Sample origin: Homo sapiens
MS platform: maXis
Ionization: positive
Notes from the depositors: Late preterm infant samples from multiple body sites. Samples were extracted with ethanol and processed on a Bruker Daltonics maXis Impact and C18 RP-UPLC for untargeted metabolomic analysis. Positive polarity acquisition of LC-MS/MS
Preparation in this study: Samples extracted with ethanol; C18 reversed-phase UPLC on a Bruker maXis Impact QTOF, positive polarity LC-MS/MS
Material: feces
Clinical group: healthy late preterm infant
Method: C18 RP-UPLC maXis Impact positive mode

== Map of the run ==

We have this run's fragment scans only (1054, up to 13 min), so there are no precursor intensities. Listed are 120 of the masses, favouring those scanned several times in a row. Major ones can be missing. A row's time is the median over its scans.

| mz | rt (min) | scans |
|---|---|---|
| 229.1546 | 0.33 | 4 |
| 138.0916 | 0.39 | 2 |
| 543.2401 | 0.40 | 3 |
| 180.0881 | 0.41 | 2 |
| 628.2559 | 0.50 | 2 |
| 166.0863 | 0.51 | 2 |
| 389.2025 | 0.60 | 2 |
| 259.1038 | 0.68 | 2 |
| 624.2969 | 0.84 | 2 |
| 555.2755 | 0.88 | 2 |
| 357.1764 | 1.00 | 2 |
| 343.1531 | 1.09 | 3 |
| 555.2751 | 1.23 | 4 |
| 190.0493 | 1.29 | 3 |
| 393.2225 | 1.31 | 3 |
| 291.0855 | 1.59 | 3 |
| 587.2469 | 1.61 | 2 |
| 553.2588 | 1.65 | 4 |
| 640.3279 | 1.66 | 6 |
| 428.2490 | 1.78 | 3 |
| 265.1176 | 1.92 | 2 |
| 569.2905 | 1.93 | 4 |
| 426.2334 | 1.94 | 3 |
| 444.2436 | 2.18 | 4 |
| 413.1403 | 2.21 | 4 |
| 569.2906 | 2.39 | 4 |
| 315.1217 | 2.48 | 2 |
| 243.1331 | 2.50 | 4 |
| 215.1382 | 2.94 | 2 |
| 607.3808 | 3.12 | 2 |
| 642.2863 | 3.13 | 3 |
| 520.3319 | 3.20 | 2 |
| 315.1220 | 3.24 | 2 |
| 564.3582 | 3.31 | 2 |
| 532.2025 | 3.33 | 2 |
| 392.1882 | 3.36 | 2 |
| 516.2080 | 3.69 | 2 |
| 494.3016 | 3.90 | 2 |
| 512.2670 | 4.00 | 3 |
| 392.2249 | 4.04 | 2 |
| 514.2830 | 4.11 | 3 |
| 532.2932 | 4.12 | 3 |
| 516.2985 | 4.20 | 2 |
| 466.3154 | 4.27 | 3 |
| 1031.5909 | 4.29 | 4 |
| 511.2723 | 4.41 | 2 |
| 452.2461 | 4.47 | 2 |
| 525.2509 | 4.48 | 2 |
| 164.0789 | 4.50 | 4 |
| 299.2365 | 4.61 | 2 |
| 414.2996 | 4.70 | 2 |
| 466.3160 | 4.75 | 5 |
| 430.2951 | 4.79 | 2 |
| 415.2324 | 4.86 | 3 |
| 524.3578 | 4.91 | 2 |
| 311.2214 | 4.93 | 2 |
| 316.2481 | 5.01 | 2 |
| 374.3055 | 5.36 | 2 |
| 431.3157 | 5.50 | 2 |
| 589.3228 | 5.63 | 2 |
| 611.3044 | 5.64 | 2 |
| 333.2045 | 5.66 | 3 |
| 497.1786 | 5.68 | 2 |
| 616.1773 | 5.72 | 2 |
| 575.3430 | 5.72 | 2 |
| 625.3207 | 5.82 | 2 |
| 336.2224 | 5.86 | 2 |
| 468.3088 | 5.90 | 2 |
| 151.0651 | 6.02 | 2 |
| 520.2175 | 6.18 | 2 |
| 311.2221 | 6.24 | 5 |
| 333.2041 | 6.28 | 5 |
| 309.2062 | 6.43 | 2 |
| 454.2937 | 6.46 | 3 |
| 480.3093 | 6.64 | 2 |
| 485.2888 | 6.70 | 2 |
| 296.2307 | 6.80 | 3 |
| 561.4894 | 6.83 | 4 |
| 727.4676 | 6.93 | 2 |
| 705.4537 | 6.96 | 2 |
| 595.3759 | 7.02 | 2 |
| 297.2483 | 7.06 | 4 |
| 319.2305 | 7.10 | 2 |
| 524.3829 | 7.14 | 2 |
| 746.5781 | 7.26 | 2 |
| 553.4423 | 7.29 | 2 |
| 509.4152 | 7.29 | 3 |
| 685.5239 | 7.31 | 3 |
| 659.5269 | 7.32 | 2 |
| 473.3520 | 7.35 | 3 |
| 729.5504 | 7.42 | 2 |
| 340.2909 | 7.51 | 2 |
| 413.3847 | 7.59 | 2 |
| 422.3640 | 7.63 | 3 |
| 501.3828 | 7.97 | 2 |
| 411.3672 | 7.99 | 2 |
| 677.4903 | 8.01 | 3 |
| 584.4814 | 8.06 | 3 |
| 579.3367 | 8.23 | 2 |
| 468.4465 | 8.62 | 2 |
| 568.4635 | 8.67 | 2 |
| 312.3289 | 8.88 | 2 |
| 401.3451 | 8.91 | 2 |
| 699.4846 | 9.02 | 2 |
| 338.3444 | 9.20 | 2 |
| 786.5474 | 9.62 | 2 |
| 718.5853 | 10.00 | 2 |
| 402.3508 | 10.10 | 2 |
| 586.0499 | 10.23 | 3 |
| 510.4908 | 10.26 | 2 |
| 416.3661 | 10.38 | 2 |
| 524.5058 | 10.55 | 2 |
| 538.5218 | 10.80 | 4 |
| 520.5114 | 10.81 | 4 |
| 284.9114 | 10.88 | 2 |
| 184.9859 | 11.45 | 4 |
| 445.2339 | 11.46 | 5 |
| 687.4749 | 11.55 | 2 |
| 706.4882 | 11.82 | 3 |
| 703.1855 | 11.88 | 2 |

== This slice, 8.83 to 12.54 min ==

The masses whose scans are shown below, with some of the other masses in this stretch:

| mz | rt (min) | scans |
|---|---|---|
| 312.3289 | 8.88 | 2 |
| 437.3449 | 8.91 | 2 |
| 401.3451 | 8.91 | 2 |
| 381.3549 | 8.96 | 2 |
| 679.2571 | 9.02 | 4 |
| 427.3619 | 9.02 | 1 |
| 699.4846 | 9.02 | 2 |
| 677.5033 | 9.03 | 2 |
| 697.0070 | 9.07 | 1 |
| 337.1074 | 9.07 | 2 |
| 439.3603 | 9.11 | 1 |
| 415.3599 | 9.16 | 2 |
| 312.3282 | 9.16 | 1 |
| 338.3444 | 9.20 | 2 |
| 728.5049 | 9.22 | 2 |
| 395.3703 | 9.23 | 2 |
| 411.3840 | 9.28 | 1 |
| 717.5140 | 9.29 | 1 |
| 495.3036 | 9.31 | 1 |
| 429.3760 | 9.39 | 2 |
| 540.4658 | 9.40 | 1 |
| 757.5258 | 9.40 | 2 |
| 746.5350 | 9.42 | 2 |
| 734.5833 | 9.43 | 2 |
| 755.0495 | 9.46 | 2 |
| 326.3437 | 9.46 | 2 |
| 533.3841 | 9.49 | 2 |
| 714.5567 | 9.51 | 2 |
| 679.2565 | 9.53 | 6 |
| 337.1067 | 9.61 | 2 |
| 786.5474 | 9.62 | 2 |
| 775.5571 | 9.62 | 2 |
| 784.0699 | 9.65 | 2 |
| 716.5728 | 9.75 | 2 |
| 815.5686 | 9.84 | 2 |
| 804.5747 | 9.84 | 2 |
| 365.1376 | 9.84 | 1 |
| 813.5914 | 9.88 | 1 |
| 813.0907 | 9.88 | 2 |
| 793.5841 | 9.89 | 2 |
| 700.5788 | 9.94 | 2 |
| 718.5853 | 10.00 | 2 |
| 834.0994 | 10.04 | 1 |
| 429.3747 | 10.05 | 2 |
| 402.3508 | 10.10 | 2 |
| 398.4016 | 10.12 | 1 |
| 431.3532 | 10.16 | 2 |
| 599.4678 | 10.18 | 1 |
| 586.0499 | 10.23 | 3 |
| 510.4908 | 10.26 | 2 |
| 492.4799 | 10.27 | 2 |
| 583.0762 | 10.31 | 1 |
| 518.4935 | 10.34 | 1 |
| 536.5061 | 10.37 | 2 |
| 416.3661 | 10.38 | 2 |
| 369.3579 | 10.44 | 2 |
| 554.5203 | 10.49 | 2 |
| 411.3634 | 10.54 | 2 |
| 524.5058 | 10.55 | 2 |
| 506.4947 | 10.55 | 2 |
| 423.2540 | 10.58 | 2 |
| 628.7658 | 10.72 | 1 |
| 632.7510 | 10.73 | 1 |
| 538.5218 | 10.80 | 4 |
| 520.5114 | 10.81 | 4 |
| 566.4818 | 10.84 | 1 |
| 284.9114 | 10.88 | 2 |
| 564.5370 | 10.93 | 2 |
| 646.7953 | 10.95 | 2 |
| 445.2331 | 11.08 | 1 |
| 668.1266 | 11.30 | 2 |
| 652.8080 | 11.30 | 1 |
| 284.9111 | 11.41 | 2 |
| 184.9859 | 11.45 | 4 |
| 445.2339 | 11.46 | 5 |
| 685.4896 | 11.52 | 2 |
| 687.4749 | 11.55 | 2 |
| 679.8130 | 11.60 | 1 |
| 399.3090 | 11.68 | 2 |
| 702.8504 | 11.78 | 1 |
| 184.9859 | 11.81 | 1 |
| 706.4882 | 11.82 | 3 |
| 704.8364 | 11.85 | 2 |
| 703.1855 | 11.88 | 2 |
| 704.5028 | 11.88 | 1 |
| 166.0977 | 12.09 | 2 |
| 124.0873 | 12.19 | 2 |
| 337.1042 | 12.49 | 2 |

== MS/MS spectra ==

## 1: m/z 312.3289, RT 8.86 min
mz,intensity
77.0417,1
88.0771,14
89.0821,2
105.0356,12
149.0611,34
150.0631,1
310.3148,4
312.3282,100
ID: Ion formula C20H42NO+; adduct and structure open. A better scan would help confirm this.

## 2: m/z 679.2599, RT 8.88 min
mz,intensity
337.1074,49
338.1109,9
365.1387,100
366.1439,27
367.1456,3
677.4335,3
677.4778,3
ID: Ranked ion formulas (unconfirmed): C33H43O15+, score 0.42. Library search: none.

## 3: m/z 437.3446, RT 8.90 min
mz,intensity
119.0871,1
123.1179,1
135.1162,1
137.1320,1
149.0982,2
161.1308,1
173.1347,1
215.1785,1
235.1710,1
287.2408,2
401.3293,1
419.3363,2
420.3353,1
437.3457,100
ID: Ion formula C30H45O2+; adduct and structure open. A better scan would help confirm this.

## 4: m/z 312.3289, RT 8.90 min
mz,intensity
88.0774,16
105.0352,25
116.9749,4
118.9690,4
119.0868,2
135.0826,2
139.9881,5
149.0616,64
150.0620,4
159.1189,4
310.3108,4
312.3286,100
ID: Ion formula C20H42NO+; adduct and structure open. A better scan would help confirm this. Much of the strong signal is not assigned to this ion.

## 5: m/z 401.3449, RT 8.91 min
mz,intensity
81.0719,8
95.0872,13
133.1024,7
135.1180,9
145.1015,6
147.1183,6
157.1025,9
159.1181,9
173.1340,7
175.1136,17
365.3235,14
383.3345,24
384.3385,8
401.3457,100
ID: Tentatively 7-Oxocholesterol, CC(C)CCCC(C)C1CCC2C3C(=O)C=C4CC(O)CCC4(C)C3CCC12C or a related isomer (C27H44O2, [M+H]+).
Fragment ions: 401.3457 precursor; 383.3345 C27H43O+ (loss of H2O); 365.3235 C27H41+ (loss of 2 H2O); 175.1136 C12H15O+; 173.1340 C13H17+; 159.1181 C12H15+; 157.1025 C12H13+; 147.1183 C11H15+; 145.1015 C11H13+; 135.1180 C10H15+; 133.1024 C10H13+
Possible structures for C27H44O2 [M+H]+ (probability): 7-Oxocholesterol, CC(C)CCCC(C)C1CCC2C3C(=O)C=C4CC(O)CCC4(C)C3CCC12C 0.12; CC(C)CCCC(C)C1CCC2C3C(C=O)=C4CC(O)CCC4(C)C3CCC12C 0.05; CC1=C(C=CC2=CCCC3(C)C2CCC3C(C)CCCC(C)C)CC(O)CC1O 0.04; other 0.79

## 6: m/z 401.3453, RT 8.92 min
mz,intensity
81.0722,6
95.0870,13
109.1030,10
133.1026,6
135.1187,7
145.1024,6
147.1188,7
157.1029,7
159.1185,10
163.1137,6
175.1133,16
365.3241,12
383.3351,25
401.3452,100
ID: Likely formula C27H44O2 ([M+H]+, ion C27H45O2+). Class: Steroids and steroid derivatives. A better scan would help confirm this.
Fragment ions: 401.3452 precursor; 365.3241 C27H41+ (loss of 2 H2O); 175.1133 C12H15O+; 159.1185 C12H15+; 157.1029 C12H13+; 145.1024 C11H13+; 133.1026 C10H13+; 95.0870 C7H11+

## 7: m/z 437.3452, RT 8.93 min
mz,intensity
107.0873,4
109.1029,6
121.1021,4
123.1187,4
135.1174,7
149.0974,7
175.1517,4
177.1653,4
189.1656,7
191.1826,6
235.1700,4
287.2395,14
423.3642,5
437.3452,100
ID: Likely formula C30H44O2 ([M+H]+, ion C30H45O2+). A better scan would help confirm this.
Fragment ions: 437.3452 precursor; 287.2395 C20H31O+; 235.1700 C15H23O2+; 189.1656 C14H21+; 177.1653 C13H21+; 149.0974 C10H13O+; 135.1174 C10H15+; 121.1021 C9H13+
Possible structures for C30H44O2 [M+H]+ (probability): CC1CCC2(C)CCC3(C)C(=CC(=O)C4C5(C)C=CC(=O)C(C)(C)C5CCC43C)C2C1C (in silico) 0.10; CC1(C)CCC2(C)CCC3(C)C(=CC(=O)C4C5(C)C=CC(=O)C(C)(C)C5CCC43C)C2C1 (in silico) 0.09; other 0.81

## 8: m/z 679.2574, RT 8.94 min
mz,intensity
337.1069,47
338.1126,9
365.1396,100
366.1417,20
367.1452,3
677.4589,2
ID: Ranked ion formulas (unconfirmed): C31H44NaO15+, score 0.12. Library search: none.

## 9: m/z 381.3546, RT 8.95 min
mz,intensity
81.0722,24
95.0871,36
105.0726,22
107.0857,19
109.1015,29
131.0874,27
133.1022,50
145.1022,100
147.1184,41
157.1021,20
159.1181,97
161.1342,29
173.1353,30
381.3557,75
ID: Likely formula C28H48O2 ([M+H-2H2O]+, ion C28H45+).
Fragment ions: 381.3557 precursor; 161.1342 C12H17+; 159.1181 C12H15+; 157.1021 C12H13+; 147.1184 C11H15+; 145.1022 C11H13+; 133.1022 C10H13+; 109.1015 C8H13+; 107.0857 C8H11+; 95.0871 C7H11+

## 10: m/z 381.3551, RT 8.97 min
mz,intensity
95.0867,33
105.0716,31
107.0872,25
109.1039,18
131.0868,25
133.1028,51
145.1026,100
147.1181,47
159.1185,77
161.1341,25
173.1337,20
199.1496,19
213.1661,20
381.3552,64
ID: Likely formula C28H48O2 ([M+H-2H2O]+, ion C28H45+).
Fragment ions: 381.3552 precursor; 199.1496 C15H19+; 173.1337 C13H17+; 161.1341 C12H17+; 159.1185 C12H15+; 147.1181 C11H15+; 145.1026 C11H13+; 133.1028 C10H13+; 131.0868 C10H11+; 95.0867 C7H11+

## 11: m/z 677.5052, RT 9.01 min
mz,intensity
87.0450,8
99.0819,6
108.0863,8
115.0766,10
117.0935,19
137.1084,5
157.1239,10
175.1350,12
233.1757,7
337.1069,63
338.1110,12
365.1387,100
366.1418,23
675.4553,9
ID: Best ion formula, uncertain: C37H70N2NaO7+. A better scan would help confirm this.

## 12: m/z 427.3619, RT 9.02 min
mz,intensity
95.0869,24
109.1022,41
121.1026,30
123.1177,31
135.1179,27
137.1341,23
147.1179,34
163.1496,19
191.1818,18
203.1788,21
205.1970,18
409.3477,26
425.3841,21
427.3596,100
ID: Small ions: 163.1496 C12H19+, 147.1179 C11H15+, 137.1341 C10H17+, 135.1179 C10H15+, 123.1177 C9H15+, 121.1026 C9H13+, 109.1022 C8H13+, 95.0869 C7H11+. No formula scored well. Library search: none.

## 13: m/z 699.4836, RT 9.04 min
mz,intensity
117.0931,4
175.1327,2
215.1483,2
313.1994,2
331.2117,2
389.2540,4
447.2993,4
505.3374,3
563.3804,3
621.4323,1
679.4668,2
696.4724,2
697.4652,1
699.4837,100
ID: No formula scored well. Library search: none.

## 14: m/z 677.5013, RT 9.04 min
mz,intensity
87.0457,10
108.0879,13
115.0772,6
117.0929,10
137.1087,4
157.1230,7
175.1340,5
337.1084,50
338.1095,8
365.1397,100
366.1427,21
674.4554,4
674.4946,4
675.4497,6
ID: Best ion formula, uncertain: C37H70N2NaO7+. A better scan would help confirm this.

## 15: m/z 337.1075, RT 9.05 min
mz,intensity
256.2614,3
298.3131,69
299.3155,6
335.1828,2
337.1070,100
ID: Best ion formula, uncertain: C18H18NaO5+. A better scan would help confirm this.

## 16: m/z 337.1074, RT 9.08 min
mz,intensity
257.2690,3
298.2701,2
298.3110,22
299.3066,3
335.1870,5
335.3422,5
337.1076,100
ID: Best ion formula, uncertain: C18H18NaO5+. A better scan would help confirm this.

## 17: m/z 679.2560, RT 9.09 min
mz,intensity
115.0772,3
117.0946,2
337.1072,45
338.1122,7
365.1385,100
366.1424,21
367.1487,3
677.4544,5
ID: Ranked ion formulas (unconfirmed): C31H44NaO15+, score 0.25. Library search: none.

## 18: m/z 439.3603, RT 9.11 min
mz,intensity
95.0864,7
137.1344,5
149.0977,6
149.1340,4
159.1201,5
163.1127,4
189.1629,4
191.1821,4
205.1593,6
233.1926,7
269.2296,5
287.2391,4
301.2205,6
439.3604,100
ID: Best ion formula, uncertain: C30H47O2+.
Fragment ions: 439.3604 precursor; 287.2391 C20H31O+; 205.1593 C14H21O+; 189.1629 C14H21+; 163.1127 C11H15O+; 149.1340 C11H17+; 149.0977 C10H13O+; 95.0864 C7H11+

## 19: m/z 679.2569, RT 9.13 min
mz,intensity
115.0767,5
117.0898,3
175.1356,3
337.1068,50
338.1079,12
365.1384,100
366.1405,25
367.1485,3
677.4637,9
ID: Ranked ion formulas (unconfirmed): C33H43O15+, score 0.38. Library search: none.

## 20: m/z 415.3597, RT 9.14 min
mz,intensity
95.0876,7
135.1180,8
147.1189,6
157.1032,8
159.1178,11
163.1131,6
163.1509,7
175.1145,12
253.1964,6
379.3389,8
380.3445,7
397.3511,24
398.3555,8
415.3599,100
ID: Likely formula C28H46O2 ([M+H]+, ion C28H47O2+). A better scan would help confirm this.
Fragment ions: 415.3599 precursor; 379.3389 C28H43+ (loss of 2 H2O); 163.1131 C11H15O+; 159.1178 C12H15+; 135.1180 C10H15+
Possible structures for C28H46O2 [M+H]+ (probability): CC(C)C(C)CCC(C)C1CCC2C3C(C=O)=C4CC(O)CCC4(C)C3CCC12C 0.21; C=C1C(=CC=C2CCCC3(C)C2CCC3C(C)CCC(C)C(C)C)CC(O)CC1O 0.20; CCC(CCCC1CCC2C3C(=O)C=C4CC(O)CCC4(C)C3CCC12C)C(C)C 0.05; CC(CCCC(C)(C)C)C1CCC2C3C(=O)C=C4CC(O)CCC4(C)C3CCC12C 0.04; 7-Ketocampesterol, CC(C)C(C)CCC(C)C1CCC2C3C(=O)C=C4CC(O)CCC4(C)C3CCC12C 0.03; other 0.47

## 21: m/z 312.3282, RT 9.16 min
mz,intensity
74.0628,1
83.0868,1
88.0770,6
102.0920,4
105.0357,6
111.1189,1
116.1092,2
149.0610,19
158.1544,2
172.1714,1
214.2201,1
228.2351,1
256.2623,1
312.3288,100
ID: Likely formula C20H41NO ([M+H]+, ion C20H42NO+).

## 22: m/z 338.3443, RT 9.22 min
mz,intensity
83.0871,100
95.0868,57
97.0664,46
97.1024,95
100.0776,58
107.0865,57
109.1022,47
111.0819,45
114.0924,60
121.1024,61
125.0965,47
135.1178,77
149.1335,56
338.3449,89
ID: Tentatively the lipid FA 22:1 amide (C22H43NO, [M+H]+).
Fragment ions: 338.3449 precursor; 149.1335 C11H17+; 135.1178 C10H15+; 125.0965 C8H13O+; 121.1024 C9H13+; 114.0924 C6H12NO+; 111.0819 C7H11O+; 109.1022 C8H13+; 107.0865 C8H11+; 97.1024 C7H13+; 97.0664 C6H9O+; 95.0868 C7H11+; 83.0871 C6H11+

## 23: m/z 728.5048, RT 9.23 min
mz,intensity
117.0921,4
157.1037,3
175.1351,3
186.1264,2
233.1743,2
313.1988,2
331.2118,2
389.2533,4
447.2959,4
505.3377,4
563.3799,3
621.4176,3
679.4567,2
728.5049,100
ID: Small ions: 117.0921 C6H13O2+. No formula scored well. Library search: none.

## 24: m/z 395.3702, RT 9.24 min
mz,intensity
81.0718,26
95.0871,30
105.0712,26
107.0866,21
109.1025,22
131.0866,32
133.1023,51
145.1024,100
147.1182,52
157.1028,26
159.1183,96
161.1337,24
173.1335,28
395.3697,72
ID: Best ion formula, uncertain: C29H47+. Class: Steroids and steroid derivatives.
Fragment ions: 395.3697 precursor; 173.1335 C13H17+; 161.1337 C12H17+; 159.1183 C12H15+; 157.1028 C12H13+; 147.1182 C11H15+; 145.1024 C11H13+; 133.1023 C10H13+; 131.0866 C10H11+; 109.1025 C8H13+; 107.0866 C8H11+; 105.0712 C8H9+; 95.0871 C7H11+
Possible structures (probability): Ikshusterol, CCC(CCC(C)C1CCC2C3C(O)C=C4CC(O)CCC4(C)C3CCC12C)C(C)C as [M+H-2H2O]+ 0.19; Stigmast-4-ene-3,6-diol, CCC(CCC(C)C1CCC2C3CC(O)C4=CC(O)CCC4(C)C3CCC12C)C(C)C as [M+H-2H2O]+ 0.04; CCC(CCC(C)C1CCC2C3C=CC4=CC=CCC4(C)C3CCC12C)C(C)C as [M+H]+ 0.04; other 0.73

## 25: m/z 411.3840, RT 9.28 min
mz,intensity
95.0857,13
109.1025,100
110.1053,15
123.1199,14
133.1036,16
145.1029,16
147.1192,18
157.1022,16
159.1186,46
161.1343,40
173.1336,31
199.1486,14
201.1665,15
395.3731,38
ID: Ion formula C26H51O3+; adduct and structure open. A better scan would help confirm this.

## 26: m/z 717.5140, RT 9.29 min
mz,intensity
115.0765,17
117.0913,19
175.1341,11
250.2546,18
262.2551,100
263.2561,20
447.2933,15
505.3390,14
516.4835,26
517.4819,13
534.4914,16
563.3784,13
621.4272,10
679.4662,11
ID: Small ions: 115.0765 C6H11O2+. No formula scored well. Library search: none.

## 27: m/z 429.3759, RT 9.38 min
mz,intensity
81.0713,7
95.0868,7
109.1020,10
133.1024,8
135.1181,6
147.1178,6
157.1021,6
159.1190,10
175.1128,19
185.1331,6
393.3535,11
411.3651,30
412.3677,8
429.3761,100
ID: Likely formula C29H48O2 ([M+H]+, ion C29H49O2+).
Fragment ions: 429.3761 precursor; 411.3651 C29H47O+ (loss of H2O); 393.3535 C29H45+ (loss of 2 H2O); 185.1331 C14H17+; 175.1128 C12H15O+; 157.1021 C12H13+; 147.1178 C11H15+; 135.1181 C10H15+; 133.1024 C10H13+; 109.1020 C8H13+; 95.0868 C7H11+; 81.0713 C6H9+
Possible structures for C29H48O2 [M+H]+ (probability): CCC(CCC(C)C1CCC2C3C(=O)C=C4CC(O)CCC4(C)C3CCC12C)C(C)C 0.12; CCC(CCC(C)C1CCC2C3C(C=O)=C4CC(O)CCC4(C)C3CCC12C)C(C)C 0.08; Stigmastane-3,6-dione, CCC(CCC(C)C1CCC2C3CC(=O)C4CC(=O)CCC4(C)C3CCC12C)C(C)C 0.04; other 0.76

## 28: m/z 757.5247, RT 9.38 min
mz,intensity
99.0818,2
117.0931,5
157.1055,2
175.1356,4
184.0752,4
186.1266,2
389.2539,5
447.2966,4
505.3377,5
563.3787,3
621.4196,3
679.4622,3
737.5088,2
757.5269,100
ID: Best ion formula, uncertain: C42H75N2NaO6P+. Another ion of the same compound would help confirm this.
Fragment ions: 757.5269 precursor; 99.0818 C6H11O+

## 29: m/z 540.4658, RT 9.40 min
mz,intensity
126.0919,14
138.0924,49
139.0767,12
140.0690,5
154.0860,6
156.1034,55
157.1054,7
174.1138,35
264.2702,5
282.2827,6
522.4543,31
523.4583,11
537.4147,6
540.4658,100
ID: Probably Cer 32:2;O4, C32H61NO5, as [M+H]+.
Fragment ions: 540.4658 precursor; 522.4543 C32H60NO4+ (loss of H2O); 264.2702 C18H34N+; 174.1138 C8H16NO3+; 156.1034 C8H14NO2+; 154.0860 C8H12NO2+; 139.0767 C8H11O2+; 138.0924 C8H12NO+; 126.0919 C7H12NO+

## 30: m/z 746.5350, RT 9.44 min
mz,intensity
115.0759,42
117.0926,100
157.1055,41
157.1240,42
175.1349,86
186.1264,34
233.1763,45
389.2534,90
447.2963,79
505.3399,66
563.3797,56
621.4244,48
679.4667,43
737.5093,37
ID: Small ions: 117.0926 C6H13O2+. No formula scored well. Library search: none.

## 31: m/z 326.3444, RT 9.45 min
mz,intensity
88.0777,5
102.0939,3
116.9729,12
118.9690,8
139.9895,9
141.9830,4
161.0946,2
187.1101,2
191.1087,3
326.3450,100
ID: Best ion formula, uncertain: C21H44NO+. A better scan would help confirm this.

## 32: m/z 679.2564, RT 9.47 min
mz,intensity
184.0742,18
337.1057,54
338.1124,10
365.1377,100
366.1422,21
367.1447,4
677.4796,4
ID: Ranked ion formulas (unconfirmed): C31H44NaO15+, score 0.12. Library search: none.

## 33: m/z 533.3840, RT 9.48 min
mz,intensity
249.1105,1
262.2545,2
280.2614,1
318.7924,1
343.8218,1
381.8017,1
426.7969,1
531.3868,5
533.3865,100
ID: Best ion formula, uncertain: C30H54NaO6+. Another ion of the same compound would help confirm this.

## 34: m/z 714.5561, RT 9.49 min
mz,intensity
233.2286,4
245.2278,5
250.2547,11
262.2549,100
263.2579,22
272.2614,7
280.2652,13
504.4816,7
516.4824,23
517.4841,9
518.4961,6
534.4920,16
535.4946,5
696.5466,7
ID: Tentatively the lipid HexCer 34:2;O3 (C40H75NO9, [M+H]+).
Fragment ions: 696.5466 C40H74NO8+ (loss of H2O); 534.4920 C34H64NO3+; 518.4961 C34H64NO2+; 516.4824 C34H62NO2+; 504.4816 C33H62NO2+; 280.2652 C18H34NO+; 262.2549 C18H32N+; 250.2547 C17H32N+; 245.2278 C18H29+

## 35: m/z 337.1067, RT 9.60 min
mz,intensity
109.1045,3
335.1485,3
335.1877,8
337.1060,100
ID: Best ion formula, uncertain: C18H18NaO5+. A better scan would help confirm this.

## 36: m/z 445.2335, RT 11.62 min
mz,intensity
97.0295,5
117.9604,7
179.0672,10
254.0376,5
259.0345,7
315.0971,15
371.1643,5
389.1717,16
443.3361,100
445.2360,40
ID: Best ion formula, uncertain: C20H39NaO7P+. Much of the strong signal is not assigned to this ion.

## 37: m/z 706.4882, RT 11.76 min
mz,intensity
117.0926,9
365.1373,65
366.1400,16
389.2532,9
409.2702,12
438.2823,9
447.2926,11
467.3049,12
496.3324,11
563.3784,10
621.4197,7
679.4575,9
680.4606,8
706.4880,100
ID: Small ions: 117.0926 C6H13O2+. No formula scored well. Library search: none.

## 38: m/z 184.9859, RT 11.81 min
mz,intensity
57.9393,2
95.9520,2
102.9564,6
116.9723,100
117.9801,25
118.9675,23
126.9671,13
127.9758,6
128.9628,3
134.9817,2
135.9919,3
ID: Likely inorganic or metal-containing ion.

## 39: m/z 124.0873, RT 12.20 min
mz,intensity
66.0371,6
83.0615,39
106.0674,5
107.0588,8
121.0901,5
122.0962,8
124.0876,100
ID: Ion formula C6H10N3+; adduct and structure open. A better scan would help confirm this.
Fragment ions: 124.0876 precursor; 83.0615 C4H7N2+ (loss of C2H3N)

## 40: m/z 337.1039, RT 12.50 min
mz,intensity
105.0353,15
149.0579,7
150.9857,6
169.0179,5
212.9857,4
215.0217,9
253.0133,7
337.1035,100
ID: Best ion formula, uncertain: C18H18NaO5+. A better scan would help confirm this.

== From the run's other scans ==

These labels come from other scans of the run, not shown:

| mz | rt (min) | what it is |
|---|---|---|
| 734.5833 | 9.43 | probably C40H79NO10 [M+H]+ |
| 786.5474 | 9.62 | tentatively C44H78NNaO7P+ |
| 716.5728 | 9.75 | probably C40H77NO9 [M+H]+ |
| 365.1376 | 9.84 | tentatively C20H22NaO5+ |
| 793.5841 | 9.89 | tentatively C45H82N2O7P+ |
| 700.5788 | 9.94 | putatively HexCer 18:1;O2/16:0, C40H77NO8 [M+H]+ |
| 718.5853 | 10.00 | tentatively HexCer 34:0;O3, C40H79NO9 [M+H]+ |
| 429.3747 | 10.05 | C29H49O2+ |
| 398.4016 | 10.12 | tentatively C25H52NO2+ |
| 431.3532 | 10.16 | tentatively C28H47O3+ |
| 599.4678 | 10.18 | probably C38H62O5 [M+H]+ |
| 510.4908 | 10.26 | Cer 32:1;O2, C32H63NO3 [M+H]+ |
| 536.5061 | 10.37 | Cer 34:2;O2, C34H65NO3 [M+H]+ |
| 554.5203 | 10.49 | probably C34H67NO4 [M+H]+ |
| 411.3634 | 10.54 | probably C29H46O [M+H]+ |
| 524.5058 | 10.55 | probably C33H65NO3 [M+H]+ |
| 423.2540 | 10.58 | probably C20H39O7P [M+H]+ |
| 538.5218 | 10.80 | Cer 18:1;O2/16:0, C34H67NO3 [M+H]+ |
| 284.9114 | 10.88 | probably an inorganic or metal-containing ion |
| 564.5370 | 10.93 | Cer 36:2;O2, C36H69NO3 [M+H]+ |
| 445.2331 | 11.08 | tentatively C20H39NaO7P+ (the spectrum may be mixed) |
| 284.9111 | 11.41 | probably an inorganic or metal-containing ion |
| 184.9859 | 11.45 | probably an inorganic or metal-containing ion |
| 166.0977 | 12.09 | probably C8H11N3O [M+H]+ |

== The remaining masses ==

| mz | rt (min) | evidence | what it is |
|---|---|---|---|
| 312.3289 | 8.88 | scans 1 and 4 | probably C20H42NO+ |
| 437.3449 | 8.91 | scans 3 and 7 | probably C30H44O2 [M+H]+ |
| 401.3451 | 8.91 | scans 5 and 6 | tentatively 7-Oxocholesterol or an isomer, C27H44O2 [M+H]+ |
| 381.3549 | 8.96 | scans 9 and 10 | probably C28H48O2 [M+H-2H2O]+ |
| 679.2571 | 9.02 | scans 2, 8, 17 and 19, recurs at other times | no label (perhaps background, or a peak's tail) |
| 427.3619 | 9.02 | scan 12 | no label |
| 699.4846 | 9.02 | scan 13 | no label |
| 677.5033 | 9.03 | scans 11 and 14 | tentatively C37H70N2NaO7+ |
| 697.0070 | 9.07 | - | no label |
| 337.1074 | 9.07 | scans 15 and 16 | tentatively C18H18NaO5+ |
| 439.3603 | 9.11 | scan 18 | tentatively C30H47O2+ |
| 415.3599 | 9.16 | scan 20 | probably C28H46O2 [M+H]+ |
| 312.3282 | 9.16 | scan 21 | probably C20H41NO [M+H]+ |
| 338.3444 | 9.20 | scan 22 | tentatively FA 22:1 amide, C22H43NO [M+H]+, usually a lab contaminant |
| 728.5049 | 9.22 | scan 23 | no label |
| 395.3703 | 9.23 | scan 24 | tentatively C29H47+ |
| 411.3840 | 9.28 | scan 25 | probably C26H51O3+ |
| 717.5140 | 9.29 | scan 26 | no label |
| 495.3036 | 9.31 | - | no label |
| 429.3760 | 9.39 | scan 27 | probably C29H48O2 [M+H]+ |
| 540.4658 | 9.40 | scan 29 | likely Cer 32:2;O4, C32H61NO5 [M+H]+ |
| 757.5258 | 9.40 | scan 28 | tentatively C42H75N2NaO6P+ |
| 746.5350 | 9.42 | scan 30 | no label |
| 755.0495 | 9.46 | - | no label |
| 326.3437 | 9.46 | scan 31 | tentatively C21H44NO+ |
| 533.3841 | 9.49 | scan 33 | tentatively C30H54NaO6+ |
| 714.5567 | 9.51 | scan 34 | tentatively HexCer 34:2;O3, C40H75NO9 [M+H]+ |
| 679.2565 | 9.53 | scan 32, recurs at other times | no label (perhaps background, or a peak's tail) |
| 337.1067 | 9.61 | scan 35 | tentatively C18H18NaO5+ |
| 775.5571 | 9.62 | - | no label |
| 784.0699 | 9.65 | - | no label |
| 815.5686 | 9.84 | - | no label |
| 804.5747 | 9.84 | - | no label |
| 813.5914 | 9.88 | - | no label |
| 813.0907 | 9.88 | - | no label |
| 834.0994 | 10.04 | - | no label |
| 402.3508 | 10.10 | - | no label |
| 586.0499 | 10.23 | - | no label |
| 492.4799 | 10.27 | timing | probably [M+H-H2O]+ of the molecule that gives 510.4908 (Cer 32:1;O2) |
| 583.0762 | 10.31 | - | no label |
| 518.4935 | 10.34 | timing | probably [M+H-H2O]+ of the molecule that gives 536.5061 (Cer 34:2;O2) |
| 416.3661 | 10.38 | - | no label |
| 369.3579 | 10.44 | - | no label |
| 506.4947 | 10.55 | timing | probably [M+H-H2O]+ of the molecule that gives 524.5058 (C33H65NO3) |
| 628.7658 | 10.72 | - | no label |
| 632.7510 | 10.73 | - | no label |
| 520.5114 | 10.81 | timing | probably [M+H-H2O]+ of the molecule that gives 538.5218 (Cer 18:1;O2/16:0) |
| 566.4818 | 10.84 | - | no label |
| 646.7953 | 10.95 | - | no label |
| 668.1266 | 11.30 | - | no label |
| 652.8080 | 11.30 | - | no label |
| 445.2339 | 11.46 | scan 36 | tentatively C20H39NaO7P+ (the spectrum may be mixed) |
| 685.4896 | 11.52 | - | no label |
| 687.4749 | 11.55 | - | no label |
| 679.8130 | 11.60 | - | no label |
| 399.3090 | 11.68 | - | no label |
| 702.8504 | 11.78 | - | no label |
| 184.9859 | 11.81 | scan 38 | probably an inorganic or metal-containing ion |
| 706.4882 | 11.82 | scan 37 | no label |
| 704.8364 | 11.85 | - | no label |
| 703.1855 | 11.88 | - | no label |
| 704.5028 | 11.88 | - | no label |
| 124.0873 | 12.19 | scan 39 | probably C6H10N3+ |
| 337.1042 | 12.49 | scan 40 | tentatively C18H18NaO5+ |

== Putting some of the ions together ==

- At 10.26 min, 2 masses probably come from one molecule, Cer 32:1;O2 (C32H63NO3): 510.4908 [M+H]+ and 492.4799 [M+H-H2O]+.
- At 10.37 min, 2 masses probably come from one molecule, Cer 34:2;O2 (C34H65NO3): 536.5061 [M+H]+ and 518.4935 [M+H-H2O]+.
- At 10.55 min, 2 masses probably come from one molecule, C33H65NO3: 524.5058 [M+H]+ and 506.4947 [M+H-H2O]+.
- At 10.80 min, 2 masses probably come from one molecule, Cer 18:1;O2/16:0 (C34H67NO3): 538.5218 [M+H]+ and 520.5114 [M+H-H2O]+.